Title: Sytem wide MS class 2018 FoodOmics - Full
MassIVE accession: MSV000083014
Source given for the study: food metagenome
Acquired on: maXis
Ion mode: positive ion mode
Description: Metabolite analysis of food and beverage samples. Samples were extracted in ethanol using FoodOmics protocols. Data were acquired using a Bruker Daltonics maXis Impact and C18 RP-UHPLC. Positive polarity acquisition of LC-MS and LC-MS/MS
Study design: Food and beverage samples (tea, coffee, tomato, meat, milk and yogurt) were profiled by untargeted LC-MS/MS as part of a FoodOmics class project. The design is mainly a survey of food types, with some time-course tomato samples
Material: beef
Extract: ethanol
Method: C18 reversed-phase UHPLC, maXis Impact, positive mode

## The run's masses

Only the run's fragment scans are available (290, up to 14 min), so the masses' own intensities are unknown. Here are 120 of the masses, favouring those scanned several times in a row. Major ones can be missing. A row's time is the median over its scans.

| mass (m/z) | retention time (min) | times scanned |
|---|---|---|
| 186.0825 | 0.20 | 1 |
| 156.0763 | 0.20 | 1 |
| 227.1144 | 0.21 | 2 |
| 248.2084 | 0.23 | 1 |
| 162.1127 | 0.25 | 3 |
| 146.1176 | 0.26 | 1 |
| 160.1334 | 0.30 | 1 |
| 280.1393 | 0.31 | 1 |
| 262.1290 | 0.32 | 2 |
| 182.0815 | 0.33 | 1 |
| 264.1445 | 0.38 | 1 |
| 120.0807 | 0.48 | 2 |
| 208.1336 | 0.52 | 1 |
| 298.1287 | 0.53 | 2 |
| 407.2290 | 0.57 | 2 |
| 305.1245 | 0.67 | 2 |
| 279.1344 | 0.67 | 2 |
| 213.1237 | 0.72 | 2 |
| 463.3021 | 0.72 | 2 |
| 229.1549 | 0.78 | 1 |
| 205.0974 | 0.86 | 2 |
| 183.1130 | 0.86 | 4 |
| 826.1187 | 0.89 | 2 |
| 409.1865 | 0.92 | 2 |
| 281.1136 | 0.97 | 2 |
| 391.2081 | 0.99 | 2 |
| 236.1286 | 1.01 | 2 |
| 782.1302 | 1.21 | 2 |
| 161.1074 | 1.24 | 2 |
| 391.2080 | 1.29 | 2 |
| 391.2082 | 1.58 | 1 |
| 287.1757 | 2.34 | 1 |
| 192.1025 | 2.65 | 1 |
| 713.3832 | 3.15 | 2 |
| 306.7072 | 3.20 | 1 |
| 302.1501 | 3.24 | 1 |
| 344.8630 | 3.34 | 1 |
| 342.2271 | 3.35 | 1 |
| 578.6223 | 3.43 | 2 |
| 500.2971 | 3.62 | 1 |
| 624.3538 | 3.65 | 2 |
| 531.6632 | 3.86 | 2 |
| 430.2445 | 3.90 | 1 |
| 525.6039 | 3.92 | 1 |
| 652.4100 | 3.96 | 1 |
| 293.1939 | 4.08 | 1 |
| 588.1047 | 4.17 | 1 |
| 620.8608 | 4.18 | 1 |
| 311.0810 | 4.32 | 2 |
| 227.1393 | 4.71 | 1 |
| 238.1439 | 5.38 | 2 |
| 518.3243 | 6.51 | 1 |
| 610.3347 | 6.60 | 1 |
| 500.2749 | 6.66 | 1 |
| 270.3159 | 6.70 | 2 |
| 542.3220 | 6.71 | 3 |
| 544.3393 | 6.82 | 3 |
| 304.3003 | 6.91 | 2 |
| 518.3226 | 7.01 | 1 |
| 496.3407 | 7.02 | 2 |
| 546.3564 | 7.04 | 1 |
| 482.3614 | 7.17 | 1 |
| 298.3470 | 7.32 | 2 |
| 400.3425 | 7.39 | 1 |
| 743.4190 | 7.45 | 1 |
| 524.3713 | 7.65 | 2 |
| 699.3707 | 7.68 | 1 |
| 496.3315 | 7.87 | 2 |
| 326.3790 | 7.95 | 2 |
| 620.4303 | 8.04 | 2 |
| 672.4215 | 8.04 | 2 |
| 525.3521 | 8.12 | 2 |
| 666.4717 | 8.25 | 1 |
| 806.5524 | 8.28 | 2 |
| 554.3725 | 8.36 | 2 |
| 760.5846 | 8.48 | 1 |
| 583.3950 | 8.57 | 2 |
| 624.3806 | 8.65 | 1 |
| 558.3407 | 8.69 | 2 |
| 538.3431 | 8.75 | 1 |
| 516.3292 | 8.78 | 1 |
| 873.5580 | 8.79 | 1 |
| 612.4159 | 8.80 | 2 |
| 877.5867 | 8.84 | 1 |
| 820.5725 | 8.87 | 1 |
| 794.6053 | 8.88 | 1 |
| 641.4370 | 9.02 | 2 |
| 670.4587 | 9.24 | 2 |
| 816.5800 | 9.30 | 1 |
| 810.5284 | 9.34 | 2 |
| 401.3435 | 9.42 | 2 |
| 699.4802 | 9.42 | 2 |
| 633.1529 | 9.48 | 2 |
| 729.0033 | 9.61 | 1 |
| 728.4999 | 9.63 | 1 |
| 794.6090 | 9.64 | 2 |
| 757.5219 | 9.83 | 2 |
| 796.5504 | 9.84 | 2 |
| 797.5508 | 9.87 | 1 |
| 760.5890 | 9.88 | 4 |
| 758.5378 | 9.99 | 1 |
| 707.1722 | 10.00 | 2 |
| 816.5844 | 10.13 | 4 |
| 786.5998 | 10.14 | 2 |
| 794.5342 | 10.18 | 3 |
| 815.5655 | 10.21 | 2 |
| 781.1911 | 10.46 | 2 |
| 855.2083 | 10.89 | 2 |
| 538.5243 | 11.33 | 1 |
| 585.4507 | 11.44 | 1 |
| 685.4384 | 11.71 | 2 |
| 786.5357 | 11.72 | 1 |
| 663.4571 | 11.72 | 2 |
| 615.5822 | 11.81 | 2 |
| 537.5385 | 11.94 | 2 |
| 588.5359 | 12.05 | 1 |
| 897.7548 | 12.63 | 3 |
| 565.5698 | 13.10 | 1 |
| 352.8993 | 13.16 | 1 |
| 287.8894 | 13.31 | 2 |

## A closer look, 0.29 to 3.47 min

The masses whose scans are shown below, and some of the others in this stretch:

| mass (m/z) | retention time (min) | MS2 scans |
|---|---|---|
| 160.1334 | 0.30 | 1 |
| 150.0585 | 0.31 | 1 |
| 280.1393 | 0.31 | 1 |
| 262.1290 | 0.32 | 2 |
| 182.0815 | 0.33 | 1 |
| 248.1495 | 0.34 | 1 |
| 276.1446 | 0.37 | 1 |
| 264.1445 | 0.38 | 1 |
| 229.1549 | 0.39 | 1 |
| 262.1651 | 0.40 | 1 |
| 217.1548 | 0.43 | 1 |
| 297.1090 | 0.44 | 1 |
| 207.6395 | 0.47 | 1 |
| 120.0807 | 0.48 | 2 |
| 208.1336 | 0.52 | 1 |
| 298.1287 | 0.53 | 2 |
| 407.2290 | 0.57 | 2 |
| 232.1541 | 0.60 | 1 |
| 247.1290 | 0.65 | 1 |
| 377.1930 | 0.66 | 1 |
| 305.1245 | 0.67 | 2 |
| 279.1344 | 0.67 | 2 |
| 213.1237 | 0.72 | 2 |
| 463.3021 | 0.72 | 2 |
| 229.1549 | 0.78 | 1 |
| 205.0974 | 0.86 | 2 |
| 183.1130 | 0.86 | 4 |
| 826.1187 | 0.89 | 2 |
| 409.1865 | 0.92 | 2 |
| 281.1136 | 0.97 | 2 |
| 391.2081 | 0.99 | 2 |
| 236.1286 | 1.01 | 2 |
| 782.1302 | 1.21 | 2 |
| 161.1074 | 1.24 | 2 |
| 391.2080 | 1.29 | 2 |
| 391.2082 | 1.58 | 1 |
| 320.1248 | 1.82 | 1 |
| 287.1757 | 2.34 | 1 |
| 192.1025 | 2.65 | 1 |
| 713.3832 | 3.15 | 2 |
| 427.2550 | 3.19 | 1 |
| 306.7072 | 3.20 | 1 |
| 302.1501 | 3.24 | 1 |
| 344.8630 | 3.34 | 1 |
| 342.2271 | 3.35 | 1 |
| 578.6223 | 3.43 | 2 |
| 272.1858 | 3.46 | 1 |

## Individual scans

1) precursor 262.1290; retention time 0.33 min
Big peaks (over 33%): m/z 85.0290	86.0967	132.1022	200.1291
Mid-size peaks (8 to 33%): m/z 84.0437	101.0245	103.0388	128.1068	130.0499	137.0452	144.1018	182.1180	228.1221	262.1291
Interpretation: Fragments are those of a acylcarnitine. Mass fits CAR 4:1;O2, C11H19NO6, as [M+H]+. Only the carbons, unsaturation and extra oxygens of the chain are known.
Annotated peaks: 84.0437: C4H6NO+; 85.0290: C4H5O2+; 86.0967: C5H12N+; 103.0388: C4H7O3+; 128.1068: C7H14NO+; 130.0499: C5H8NO3+; 132.1022: C6H14NO2+; 137.0452: C4H9O5+; 144.1018: C7H14NO2+; 182.1180: C10H16NO2+ loss of CH4O4; 200.1291: C10H18NO3+ loss of CH2O3; 262.1291: C11H20NO6+ (precursor)

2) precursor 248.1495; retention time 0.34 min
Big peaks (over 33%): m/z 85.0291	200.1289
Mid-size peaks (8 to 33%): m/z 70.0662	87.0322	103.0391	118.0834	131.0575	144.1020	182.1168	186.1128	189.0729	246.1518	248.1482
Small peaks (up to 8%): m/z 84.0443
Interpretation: CAR 4:0;O, C11H21NO5, [M+H]+; acylcarnitine by its class-specific fragments.
Annotated peaks: 70.0662: C4H8N+; 84.0443: C4H6NO+; 85.0291: C4H5O2+; 103.0391: C4H7O3+; 144.1020: C7H14NO2+; 186.1128: C9H16NO3+ loss of C2H6O2; 200.1289: C10H18NO3+ loss of CH4O2; 248.1482: C11H22NO5+ (precursor)

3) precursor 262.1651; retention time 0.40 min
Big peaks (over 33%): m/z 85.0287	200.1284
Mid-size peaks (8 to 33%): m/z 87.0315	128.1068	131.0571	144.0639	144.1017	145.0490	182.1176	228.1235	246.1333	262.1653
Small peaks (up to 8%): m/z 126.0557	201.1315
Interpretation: Level 3: CAR 5:0;O | C12H23NO5 | [M+H]+.
Annotated peaks: 85.0287: C4H5O2+; 126.0557: C6H8NO2+; 128.1068: C7H14NO+; 144.1017: C7H14NO2+; 145.0490: C6H9O4+; 182.1176: C10H16NO2+; 200.1284: C10H18NO3+ loss of C2H6O2; 228.1235: C11H18NO4+; 246.1333: C11H20NO5+ loss of CH4; 262.1653: C12H24NO5+ (precursor)

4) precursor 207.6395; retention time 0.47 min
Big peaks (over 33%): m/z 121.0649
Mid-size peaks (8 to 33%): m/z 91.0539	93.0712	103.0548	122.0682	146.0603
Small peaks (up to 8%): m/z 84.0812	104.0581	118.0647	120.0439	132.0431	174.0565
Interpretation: No confident formula. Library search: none.

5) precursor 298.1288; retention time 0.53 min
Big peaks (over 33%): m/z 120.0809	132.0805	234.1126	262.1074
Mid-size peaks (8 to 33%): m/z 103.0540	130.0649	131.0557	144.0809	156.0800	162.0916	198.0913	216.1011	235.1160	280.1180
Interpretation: C14H20NO6+; most likely C14H19NO6 as [M+H]+. No structure assigned. (p = 0.99). Class: Carboxylic acids and derivatives.
Ranked candidates for C14H19NO6 [M+H]+: O=C(O)C(Cc1ccccc1)NCC1(O)OCC(O)C1O 0.28; O=CC(NC(Cc1ccccc1)C(=O)O)C(O)C(O)CO (in silico) 0.05; O=C(O)C(Cc1ccccc1)N=CC(O)C(O)C(O)CO (in silico) 0.03; something else 0.64
Annotated peaks: 103.0540: C8H7+; 120.0809: C8H10N+; 130.0649: C9H8N+; 132.0805: C9H10N+; 144.0809: C10H10N+; 162.0916: C10H12NO+; 198.0913: C13H12NO+; 216.1011: C13H14NO2+; 234.1126: C13H16NO3+ loss of CH2O2 + H2O; 262.1074: C14H16NO4+ loss of 2 H2O; 280.1180: C14H18NO5+ loss of H2O

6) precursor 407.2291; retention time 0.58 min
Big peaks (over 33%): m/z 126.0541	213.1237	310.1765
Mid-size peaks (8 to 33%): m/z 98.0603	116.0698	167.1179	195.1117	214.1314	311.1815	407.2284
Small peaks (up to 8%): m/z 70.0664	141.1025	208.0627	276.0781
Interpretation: C20H31N4O5+; most likely C20H30N4O5 as [M+H]+. No structure assigned. (p = 0.99).
Ranked candidates for C20H30N4O5 [M+H]+: O=C(O)C1CCCN1C(=O)C1CCCN1C(=O)C1CCCN1C(=O)C1CCCN1 (in silico) 0.22; O=C(OC(=O)C1CCCN1C(=O)C1CCCN1)C1CCCN1C(=O)C1CCCN1 0.04; something else 0.74
Annotated peaks: 98.0603: C5H8NO+; 126.0541: C4H6N4O+•; 141.1025: C7H13N2O+; 167.1179: C9H15N2O+; 213.1237: C10H17N2O3+; 310.1765: C15H24N3O4+ loss of C5H7NO; 407.2284: C20H31N4O5+ (precursor)

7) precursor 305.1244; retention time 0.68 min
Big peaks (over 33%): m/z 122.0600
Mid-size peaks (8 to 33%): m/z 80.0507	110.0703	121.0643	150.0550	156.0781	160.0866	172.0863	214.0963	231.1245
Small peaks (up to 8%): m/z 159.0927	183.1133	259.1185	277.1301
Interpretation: C14H17N4O4+; most likely C14H16N4O4 as [M+H]+. No structure assigned. (p = 0.81). Class: Carboxylic acids and derivatives.
Ranked candidates for C14H16N4O4 [M+H]+: O=Cc1cccn1CCC(=O)NC(Cc1cnc[nH]1)C(=O)O (in silico) 0.14; CC(=O)c1cccn1CC(=O)NC(Cc1cnc[nH]1)C(=O)O (in silico) 0.03; something else 0.83
Annotated peaks: 121.0643: C8H9O+; 122.0600: C7H8NO+; 150.0550: C8H8NO2+; 159.0927: C10H11N2+; 160.0866: C9H10N3+; 172.0863: C10H10N3+; 214.0963: C9H14N2O4+•; 231.1245: C12H15N4O+ loss of C2H2O3; 259.1185: C13H15N4O2+ loss of CH2O2; 277.1301: C13H17N4O3+ loss of CO

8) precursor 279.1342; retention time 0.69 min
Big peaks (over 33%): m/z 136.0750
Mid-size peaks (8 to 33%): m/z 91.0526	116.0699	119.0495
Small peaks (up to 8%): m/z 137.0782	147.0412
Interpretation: Neutral formula C14H18N2O4 ([M+H]+); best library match tyrosyl-proline, SMILES NC(Cc1ccc(O)cc1)C(=O)N1CCCC1C(=O)O. Belongs to Organic acids and derivatives / Carboxylic acids and derivatives.
Annotated peaks: 116.0699: C5H10NO2+; 119.0495: C8H7O+; 136.0750: C8H10NO+ tyrosine immonium; 147.0412: C4H7N2O4+

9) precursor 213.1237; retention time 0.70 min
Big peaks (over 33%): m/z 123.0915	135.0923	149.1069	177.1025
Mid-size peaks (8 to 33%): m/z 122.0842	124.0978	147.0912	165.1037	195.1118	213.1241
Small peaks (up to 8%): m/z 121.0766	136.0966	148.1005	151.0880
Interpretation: C10H17N2O3+; most likely C10H16N2O3 as [M+H]+. No structure assigned. (p = 0.99). Class: Diazines.
Ranked candidates for C10H16N2O3 [M+H]+: 4-(5,6-dimethylpyrazin-2-yl)butane-1,2,3-triol, Cc1ncc(CC(O)C(O)CO)nc1C 0.13; Cc1cnc(C)c(CC(O)C(O)CO)n1 (in silico) 0.06; Cc1cnc(CC(O)C(O)CO)c(C)n1 (in silico) 0.03; something else 0.78
Annotated peaks: 121.0766: C7H9N2+ loss of C3H8O3; 122.0842: C7H10N2+•; 123.0915: C7H11N2+ loss of C3H6O3; 135.0923: C8H11N2+ loss of C2H6O3; 147.0912: C9H11N2+; 149.1069: C9H13N2+ loss of CH2O2 + H2O; 177.1025: C10H13N2O+ loss of 2 H2O; 213.1241: C10H17N2O3+ (precursor)

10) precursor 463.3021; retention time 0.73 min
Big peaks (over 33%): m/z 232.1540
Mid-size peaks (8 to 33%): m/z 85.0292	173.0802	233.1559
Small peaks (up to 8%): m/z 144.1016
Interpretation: The ion is C22H43N2O8+. (p = 0.97).
Annotated peaks: 85.0292: C4H5O2+; 173.0802: C8H13O4+; 232.1540: C11H22NO4+

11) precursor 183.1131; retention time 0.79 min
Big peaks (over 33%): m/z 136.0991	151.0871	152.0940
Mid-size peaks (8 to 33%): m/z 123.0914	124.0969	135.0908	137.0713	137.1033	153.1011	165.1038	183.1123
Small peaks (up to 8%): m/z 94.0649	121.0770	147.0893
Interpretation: C9H15N2O2+; most likely C9H14N2O2 as [M+H]+. No structure assigned. (p = 0.97).
Ranked candidates for C9H14N2O2 [M+H]+: Cc1nc(C)c(C(O)CO)nc1C (in silico) 0.17; 2-[5-(2-hydroxyethyl)-6-methylpyrazin-2-yl]ethanol, Cc1nc(CCO)cnc1CCO 0.10; something else 0.73
Annotated peaks: 94.0649: C6H8N+ loss of C3H7NO2; 121.0770: C7H9N2+ loss of C2H6O2; 123.0914: C7H11N2+ loss of C2H4O2; 136.0991: C8H12N2+•; 137.0713: C7H9N2O+ loss of C2H6O; 151.0871: C8H11N2O+ loss of CH4O; 152.0940: C8H12N2O+•; 183.1123: C9H15N2O2+ (precursor)

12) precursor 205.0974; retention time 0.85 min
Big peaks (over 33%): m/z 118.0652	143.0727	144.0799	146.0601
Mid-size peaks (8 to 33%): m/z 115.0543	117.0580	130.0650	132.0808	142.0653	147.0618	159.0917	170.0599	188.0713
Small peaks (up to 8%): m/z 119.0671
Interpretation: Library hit: Tryptophan; C11H12N2O2; [M+H]+; NC(Cc1c[nH]c2ccccc12)C(=O)O. Compound class: Indoles and derivatives.
Annotated peaks: 115.0543: C9H7+ loss of C2H6N2O2; 117.0580: C8H7N+•; 118.0652: C8H8N+ loss of C3H5NO2; 130.0650: C9H8N+ indolylmethyl (quinolinium); 132.0808: C9H10N+ loss of C2H3NO2; 142.0653: C10H8N+ loss of CH5NO2; 143.0727: C10H9N+•; 146.0601: C9H8NO+ loss of C2H5NO; 159.0917: C10H11N2+ tryptophan immonium; 170.0599: C11H8NO+ loss of H2O + NH3; 188.0713: C11H10NO2+ loss of NH3

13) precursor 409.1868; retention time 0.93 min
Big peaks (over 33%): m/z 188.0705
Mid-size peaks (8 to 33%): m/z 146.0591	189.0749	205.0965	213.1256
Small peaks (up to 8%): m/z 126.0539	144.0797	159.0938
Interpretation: Appears at about the same time as scan 12, and together they fit one molecule, C11H12N2O2, as [M+H]+ there and [2M+H]+ here. So this ion is probably C22H25N4O4+.
Annotated peaks: 146.0591: C7H6N4+•; 188.0705: C11H10NO2+; 205.0965: C11H13N2O2+; 213.1256: C13H15N3+•

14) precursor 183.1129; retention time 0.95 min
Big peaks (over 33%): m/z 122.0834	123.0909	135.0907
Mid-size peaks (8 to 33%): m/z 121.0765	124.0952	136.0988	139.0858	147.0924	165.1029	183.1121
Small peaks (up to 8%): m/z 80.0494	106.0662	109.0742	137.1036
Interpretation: C9H15N2O2+; most likely C9H14N2O2 as [M+H]+. No structure assigned. (p = 0.91). Class: Diazines.
Ranked candidates for C9H14N2O2 [M+H]+: Cc1cnc(C)c(CC(O)CO)n1 (in silico) 0.06; Cc1cnc(CC(O)CO)c(C)n1 (in silico) 0.04; 3-(5,6-dimethylpyrazin-2-yl)propane-1,2-diol, Cc1ncc(CC(O)CO)nc1C (in silico) 0.04; something else 0.86
Annotated peaks: 80.0494: C5H6N+; 106.0662: C7H8N+ loss of C2H7NO2; 121.0765: C7H9N2+ loss of C2H6O2; 122.0834: C7H10N2+•; 123.0909: C7H11N2+ loss of C2H4O2; 136.0988: C8H12N2+•; 139.0858: C7H11N2O+ loss of C2H4O; 147.0924: C9H11N2+ loss of 2 H2O; 165.1029: C9H13N2O+ loss of H2O; 183.1121: C9H15N2O2+ (precursor)

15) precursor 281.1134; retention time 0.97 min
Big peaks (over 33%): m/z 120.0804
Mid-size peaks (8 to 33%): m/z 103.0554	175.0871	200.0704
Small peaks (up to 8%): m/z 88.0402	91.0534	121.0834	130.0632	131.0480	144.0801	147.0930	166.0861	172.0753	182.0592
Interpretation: Level 2: Asp-Phe | C13H16N2O5 | [M+H]+ | NC(CC(=O)O)C(O)=NC(Cc1ccccc1)C(=O)O. Belongs to Carboxylic acids and derivatives.
Annotated peaks: 88.0402: C3H6NO2+; 91.0534: C7H7+ benzyl/tropylium; 103.0554: C8H7+; 120.0804: C8H10N+ phenylalanine immonium; 144.0801: C10H10N+; 166.0861: C9H12NO2+; 172.0753: C11H10NO+; 175.0871: C10H11N2O+; 200.0704: C12H10NO2+

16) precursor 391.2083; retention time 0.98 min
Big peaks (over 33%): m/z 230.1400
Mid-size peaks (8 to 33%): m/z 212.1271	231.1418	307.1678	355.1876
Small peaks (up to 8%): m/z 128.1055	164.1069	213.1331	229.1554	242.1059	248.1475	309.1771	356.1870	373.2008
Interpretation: C17H31N2O8+; most likely C17H30N2O8 as [M+H]+. No structure assigned. (p = 0.93). Class: Carboxylic acids and derivatives.
Ranked candidates for C17H30N2O8 [M+H]+: CC(C)CC(NCC(=O)C(O)C(O)C(O)CO)C(=O)N1CCCC1C(=O)O (in silico) 0.17; CCC(C)C(NCC(=O)C(O)C(O)C(O)CO)C(=O)N1CCCC1C(=O)O (in silico) 0.03; something else 0.80
Annotated peaks: 164.1069: C10H14NO+; 229.1554: C11H21N2O3+; 230.1400: C11H20NO4+; 355.1876: C17H27N2O6+ loss of 2 H2O

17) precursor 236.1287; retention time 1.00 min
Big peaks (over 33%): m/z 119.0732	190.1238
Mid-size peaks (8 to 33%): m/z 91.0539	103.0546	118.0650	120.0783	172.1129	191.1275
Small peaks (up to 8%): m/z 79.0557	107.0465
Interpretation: C13H18NO3+; most likely C13H17NO3 as [M+H]+. No structure assigned. (p = 0.95). Class: Carboxylic acids and derivatives.
Ranked candidates for C13H17NO3 [M+H]+: CC(=O)C(C)NC(Cc1ccccc1)C(=O)O (in silico) 0.19; something else 0.81
Annotated peaks: 91.0539: C7H7+; 103.0546: C8H7+; 118.0650: C8H8N+; 119.0732: C8H9N+•; 172.1129: C12H14N+ loss of CH2O2 + H2O; 190.1238: C12H16NO+ loss of CH2O2

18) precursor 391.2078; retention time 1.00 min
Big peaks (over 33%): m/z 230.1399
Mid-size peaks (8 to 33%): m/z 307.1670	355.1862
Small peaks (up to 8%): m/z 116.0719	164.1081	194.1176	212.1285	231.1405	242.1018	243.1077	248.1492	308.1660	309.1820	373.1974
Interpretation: C17H31N2O8+; most likely C17H30N2O8 as [M+H]+. No structure assigned. (p = 0.93). Class: Carboxylic acids and derivatives.
Ranked candidates for C17H30N2O8 [M+H]+: CC(C)CC(NCC(=O)C(O)C(O)C(O)CO)C(=O)N1CCCC1C(=O)O (in silico) 0.17; CCC(C)C(NCC(=O)C(O)C(O)C(O)CO)C(=O)N1CCCC1C(=O)O (in silico) 0.03; something else 0.80
Annotated peaks: 212.1285: C11H18NO3+; 230.1399: C11H20NO4+; 242.1018: C11H16NO5+; 248.1492: C11H22NO5+; 307.1670: C16H23N2O4+; 355.1862: C17H27N2O6+ loss of 2 H2O; 373.1974: C17H29N2O7+ loss of H2O

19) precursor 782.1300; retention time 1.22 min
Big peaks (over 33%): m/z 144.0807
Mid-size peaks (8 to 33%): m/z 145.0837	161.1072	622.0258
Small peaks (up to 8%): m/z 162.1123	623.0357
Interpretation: Fragments with one fitting formula: 161.1072 C10H13N2+, 144.0807 C10H10N+. No confident formula. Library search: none.

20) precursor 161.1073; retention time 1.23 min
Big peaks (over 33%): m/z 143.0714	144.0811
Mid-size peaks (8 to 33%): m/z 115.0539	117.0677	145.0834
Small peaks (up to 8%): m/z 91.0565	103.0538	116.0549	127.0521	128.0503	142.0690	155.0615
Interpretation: Likely Tryptamine, NCCc1c[nH]c2ccccc12 (C10H12N2, [M+H]+). (p = 0.83). Class: Indoles and derivatives.
Ranked candidates for C10H12N2 [M+H]+: Tryptamine, NCCc1c[nH]c2ccccc12 0.83; something else 0.17
Annotated peaks: 103.0538: C8H7+ loss of C2H6N2; 115.0539: C9H7+ loss of CH6N2; 144.0811: C10H10N+ loss of NH3

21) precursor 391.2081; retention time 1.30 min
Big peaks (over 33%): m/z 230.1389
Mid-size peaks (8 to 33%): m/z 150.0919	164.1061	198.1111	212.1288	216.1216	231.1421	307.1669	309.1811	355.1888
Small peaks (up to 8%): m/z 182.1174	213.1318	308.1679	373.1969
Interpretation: C17H31N2O8+; most likely C17H30N2O8 as [M+H]+. No structure assigned. (p = 0.92). Class: Carboxylic acids and derivatives.
Ranked candidates for C17H30N2O8 [M+H]+: CC(C)CC(NCC(=O)C(O)C(O)C(O)CO)C(=O)N1CCCC1C(=O)O (in silico) 0.17; CCC(C)C(NCC(=O)C(O)C(O)C(O)CO)C(=O)N1CCCC1C(=O)O (in silico) 0.03; something else 0.80
Annotated peaks: 150.0919: C9H12NO+; 182.1174: C10H16NO2+; 212.1288: C11H18NO3+; 230.1389: C11H20NO4+; 307.1669: C16H23N2O4+; 309.1811: C16H25N2O4+; 355.1888: C17H27N2O6+ loss of 2 H2O; 373.1969: C17H29N2O7+ loss of H2O

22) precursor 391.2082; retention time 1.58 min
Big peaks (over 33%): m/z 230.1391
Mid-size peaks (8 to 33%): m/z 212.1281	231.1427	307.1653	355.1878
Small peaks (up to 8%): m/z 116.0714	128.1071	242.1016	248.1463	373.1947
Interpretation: C17H31N2O8+; most likely C17H30N2O8 as [M+H]+. No structure assigned. (p = 0.92). Class: Carboxylic acids and derivatives.
Ranked candidates for C17H30N2O8 [M+H]+: CC(C)CC(NCC(=O)C(O)C(O)C(O)CO)C(=O)N1CCCC1C(=O)O (in silico) 0.17; CCC(C)C(NCC(=O)C(O)C(O)C(O)CO)C(=O)N1CCCC1C(=O)O (in silico) 0.03; something else 0.80
Annotated peaks: 116.0714: C5H10NO2+; 128.1071: C7H14NO+; 212.1281: C11H18NO3+; 230.1391: C11H20NO4+; 242.1016: C11H16NO5+; 307.1653: C16H23N2O4+; 355.1878: C17H27N2O6+ loss of 2 H2O

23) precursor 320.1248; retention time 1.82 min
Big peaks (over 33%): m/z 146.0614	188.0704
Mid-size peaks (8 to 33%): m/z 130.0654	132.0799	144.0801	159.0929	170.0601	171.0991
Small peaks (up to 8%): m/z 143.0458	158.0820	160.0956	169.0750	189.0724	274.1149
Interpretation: Ion formula probably C15H18N3O5+. This spectrum alone may not be enough to confirm it. (p = 0.60).
Annotated peaks: 130.0654: C9H8N+; 143.0458: C5H7N2O3+; 144.0801: C10H10N+; 158.0820: C7H12NO3+; 170.0601: C11H8NO+; 188.0704: C11H10NO2+

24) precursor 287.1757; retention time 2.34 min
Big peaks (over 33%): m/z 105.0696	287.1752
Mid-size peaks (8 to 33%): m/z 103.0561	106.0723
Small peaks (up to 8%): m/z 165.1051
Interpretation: C17H23N2O2+; most likely C17H22N2O2 as [M+H]+. No structure assigned. (p = 0.88).
Annotated peaks: 105.0696: C8H9+; 287.1752: C17H23N2O2+ (precursor)

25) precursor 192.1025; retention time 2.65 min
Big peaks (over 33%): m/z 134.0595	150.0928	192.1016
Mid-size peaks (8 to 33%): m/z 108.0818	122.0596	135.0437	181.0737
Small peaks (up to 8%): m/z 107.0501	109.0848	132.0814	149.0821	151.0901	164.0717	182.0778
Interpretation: The ion is C11H14NO2+. This scan alone may not settle the call. (p = 0.98).
Annotated peaks: 107.0501: C7H7O+ loss of C4H7NO; 108.0818: C7H10N+ loss of C4H4O2; 122.0596: C7H8NO+ loss of C4H6O; 132.0814: C9H10N+ loss of C2H4O2; 134.0595: C8H8NO+ loss of C3H6O; 135.0437: C8H7O2+ loss of C3H7N; 164.0717: C9H10NO2+ loss of C2H4; 192.1016: C11H14NO2+ (precursor)

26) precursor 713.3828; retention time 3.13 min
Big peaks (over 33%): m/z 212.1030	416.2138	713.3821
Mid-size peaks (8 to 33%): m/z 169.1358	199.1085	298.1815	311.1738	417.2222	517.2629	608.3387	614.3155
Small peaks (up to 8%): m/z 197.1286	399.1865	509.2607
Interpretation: C31H53N8O11+; most likely C31H52N8O11 as [M+H]+. No structure assigned. (p = 0.89). Class: Peptidomimetics.
Ranked candidates for C31H52N8O11 [M+H]+: CC(C)C(N)C(=O)N1CCCC1C(=O)NC(C(=O)N1CCCC1C(=O)NC(CC(N)=O)C(=O)NC(C(=O)NC(CO)C(=O)O)C(C)C)C(C)O (in silico) 0.15; something else 0.85
Annotated peaks: 197.1286: C10H17N2O2+; 199.1085: C9H15N2O3+; 212.1030: C9H14N3O3+; 298.1815: C19H24NO2+; 311.1738: C15H19N8+; 509.2607: C24H37N4O8+; 614.3155: C26H44N7O10+ loss of C5H9NO; 713.3821: C31H53N8O11+ (precursor)

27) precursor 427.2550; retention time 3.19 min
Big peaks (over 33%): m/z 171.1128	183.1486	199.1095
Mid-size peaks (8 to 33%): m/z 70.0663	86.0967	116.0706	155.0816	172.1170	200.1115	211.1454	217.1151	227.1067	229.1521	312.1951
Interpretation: C20H35N4O6+; most likely C20H34N4O6 as [M+H]+. No structure assigned. (p = 1.00). Class: Polypeptides.
Ranked candidates for C20H34N4O6 [M+H]+: CCC(C)C(NC(=O)C1CCCN1C(=O)C(N)C(C)O)C(=O)N1CCCC1C(=O)O (in silico) 0.07; CC(C)CC(NC(=O)C1CCCN1C(=O)C(N)C(C)O)C(=O)N1CCCC1C(=O)O (in silico) 0.06; something else 0.87
Annotated peaks: 86.0967: C5H12N+; 116.0706: C5H10NO2+; 155.0816: C7H11N2O2+; 171.1128: C8H15N2O2+; 183.1486: C10H19N2O+; 211.1454: C11H19N2O2+; 227.1067: C15H15O2+

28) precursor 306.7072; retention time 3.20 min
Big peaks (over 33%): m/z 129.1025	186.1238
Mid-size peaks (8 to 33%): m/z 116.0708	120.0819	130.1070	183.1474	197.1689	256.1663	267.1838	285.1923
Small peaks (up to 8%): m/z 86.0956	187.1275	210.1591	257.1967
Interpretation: No confident formula. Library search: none.

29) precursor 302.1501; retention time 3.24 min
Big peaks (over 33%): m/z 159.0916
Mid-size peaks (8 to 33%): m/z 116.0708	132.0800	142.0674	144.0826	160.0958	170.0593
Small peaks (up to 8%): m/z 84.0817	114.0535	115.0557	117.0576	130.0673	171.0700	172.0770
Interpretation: Ion formula probably C16H20N3O3+. This spectrum alone may not be enough to confirm it. (p = 0.62).
Ranked candidates for C16H19N3O3 [M+H]+: trp-pro, NC(Cc1c[nH]c2ccccc12)C(=O)N1CCCC1C(=O)O 0.46; something else 0.54
Annotated peaks: 84.0817: C5H10N+; 116.0708: C5H10NO2+; 132.0800: C9H10N+; 159.0916: C10H11N2+; 170.0593: C11H8NO+

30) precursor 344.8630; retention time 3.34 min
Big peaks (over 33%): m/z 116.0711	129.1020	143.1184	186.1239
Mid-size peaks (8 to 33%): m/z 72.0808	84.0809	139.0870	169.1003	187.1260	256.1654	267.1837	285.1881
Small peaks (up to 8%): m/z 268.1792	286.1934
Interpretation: Fragments with one fitting formula: 143.1184 C7H15N2O+, 139.0870 C7H11N2O+, 116.0711 C5H10NO2+, 84.0809 C5H10N+, 72.0808 C4H10N+. No confident formula. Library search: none.

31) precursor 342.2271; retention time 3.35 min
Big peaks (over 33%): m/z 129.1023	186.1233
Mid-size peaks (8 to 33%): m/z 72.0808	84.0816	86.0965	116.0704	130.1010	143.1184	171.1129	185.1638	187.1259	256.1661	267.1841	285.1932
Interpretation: Ion formula probably C18H32NO5+. This spectrum alone may not be enough to confirm it.

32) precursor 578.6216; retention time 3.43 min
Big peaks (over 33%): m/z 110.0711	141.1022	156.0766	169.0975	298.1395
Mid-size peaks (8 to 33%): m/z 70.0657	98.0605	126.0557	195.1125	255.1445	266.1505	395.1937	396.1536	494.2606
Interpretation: Fragments with one fitting formula: 169.0975 C8H13N2O2+, 156.0766 C6H10N3O2+, 126.0557 C6H8NO2+, 110.0711 C5H8N3+, 98.0605 C5H8NO+, 70.0657 C4H8N+. Often a marker: 110.0711 (histidine immonium), 70.0657 (proline immonium); isomers are possible. No confident formula. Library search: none.

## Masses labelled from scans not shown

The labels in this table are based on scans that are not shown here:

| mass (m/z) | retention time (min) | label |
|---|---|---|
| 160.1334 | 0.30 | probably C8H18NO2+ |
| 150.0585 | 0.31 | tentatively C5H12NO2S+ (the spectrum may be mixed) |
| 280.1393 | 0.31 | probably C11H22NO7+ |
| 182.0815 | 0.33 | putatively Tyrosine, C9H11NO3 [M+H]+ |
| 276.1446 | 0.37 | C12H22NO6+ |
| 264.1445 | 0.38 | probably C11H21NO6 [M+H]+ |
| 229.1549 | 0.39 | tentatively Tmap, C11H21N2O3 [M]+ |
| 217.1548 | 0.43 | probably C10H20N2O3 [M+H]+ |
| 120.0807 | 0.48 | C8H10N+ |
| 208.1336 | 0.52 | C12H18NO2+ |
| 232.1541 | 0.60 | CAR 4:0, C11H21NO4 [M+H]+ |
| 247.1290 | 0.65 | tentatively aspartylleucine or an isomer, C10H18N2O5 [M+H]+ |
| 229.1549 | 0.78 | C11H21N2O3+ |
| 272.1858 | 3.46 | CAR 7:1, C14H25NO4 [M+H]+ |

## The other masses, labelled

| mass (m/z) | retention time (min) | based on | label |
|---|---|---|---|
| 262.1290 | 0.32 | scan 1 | CAR 4:1;O2, C11H19NO6 [M+H]+ |
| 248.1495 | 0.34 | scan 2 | CAR 4:0;O, C11H21NO5 [M+H]+ |
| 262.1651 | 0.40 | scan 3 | CAR 5:0;O, C12H23NO5 [M+H]+ |
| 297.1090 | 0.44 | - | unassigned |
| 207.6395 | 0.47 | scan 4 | unassigned |
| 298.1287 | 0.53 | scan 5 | probably C14H19NO6 [M+H]+ |
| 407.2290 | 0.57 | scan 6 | probably C20H30N4O5 [M+H]+ |
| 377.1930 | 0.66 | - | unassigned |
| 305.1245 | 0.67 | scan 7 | probably C14H16N4O4 [M+H]+ |
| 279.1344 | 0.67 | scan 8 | putatively tyrosyl-proline, C14H18N2O4 [M+H]+ |
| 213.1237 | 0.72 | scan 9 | probably C10H16N2O3 [M+H]+ |
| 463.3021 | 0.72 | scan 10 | C22H43N2O8+ |
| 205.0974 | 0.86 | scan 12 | putatively Tryptophan, C11H12N2O2 [M+H]+ |
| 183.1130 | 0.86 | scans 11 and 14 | probably C9H14N2O2 [M+H]+ |
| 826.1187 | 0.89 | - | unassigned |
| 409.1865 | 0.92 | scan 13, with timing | probably [2M+H]+ of the molecule that gives 205.0974 (putatively Tryptophan) |
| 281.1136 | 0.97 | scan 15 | putatively Asp-Phe, C13H16N2O5 [M+H]+ |
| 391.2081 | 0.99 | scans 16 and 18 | probably C17H30N2O8 [M+H]+ |
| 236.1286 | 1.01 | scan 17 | probably C13H17NO3 [M+H]+ |
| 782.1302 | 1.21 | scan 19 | unassigned |
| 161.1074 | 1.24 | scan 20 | likely Tryptamine, C10H12N2 [M+H]+ |
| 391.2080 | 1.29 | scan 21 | probably C17H30N2O8 [M+H]+ |
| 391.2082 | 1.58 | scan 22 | probably C17H30N2O8 [M+H]+ |
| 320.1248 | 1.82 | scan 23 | tentatively C15H18N3O5+ |
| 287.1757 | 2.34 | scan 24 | probably C17H22N2O2 [M+H]+ |
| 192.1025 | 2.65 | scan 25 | probably C11H14NO2+ |
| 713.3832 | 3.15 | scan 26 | probably C31H52N8O11 [M+H]+ |
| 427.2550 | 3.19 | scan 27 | probably C20H34N4O6 [M+H]+ |
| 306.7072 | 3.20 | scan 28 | unassigned |
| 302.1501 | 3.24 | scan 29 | tentatively C16H20N3O3+ |
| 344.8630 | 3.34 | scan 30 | unassigned |
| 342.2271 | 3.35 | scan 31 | tentatively C18H32NO5+ |
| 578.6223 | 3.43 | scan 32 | unassigned |

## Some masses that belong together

- At 0.86 min, 2 masses probably come from one molecule, putatively Tryptophan (C11H12N2O2): 205.0974 [M+H]+ and 409.1865 [2M+H]+.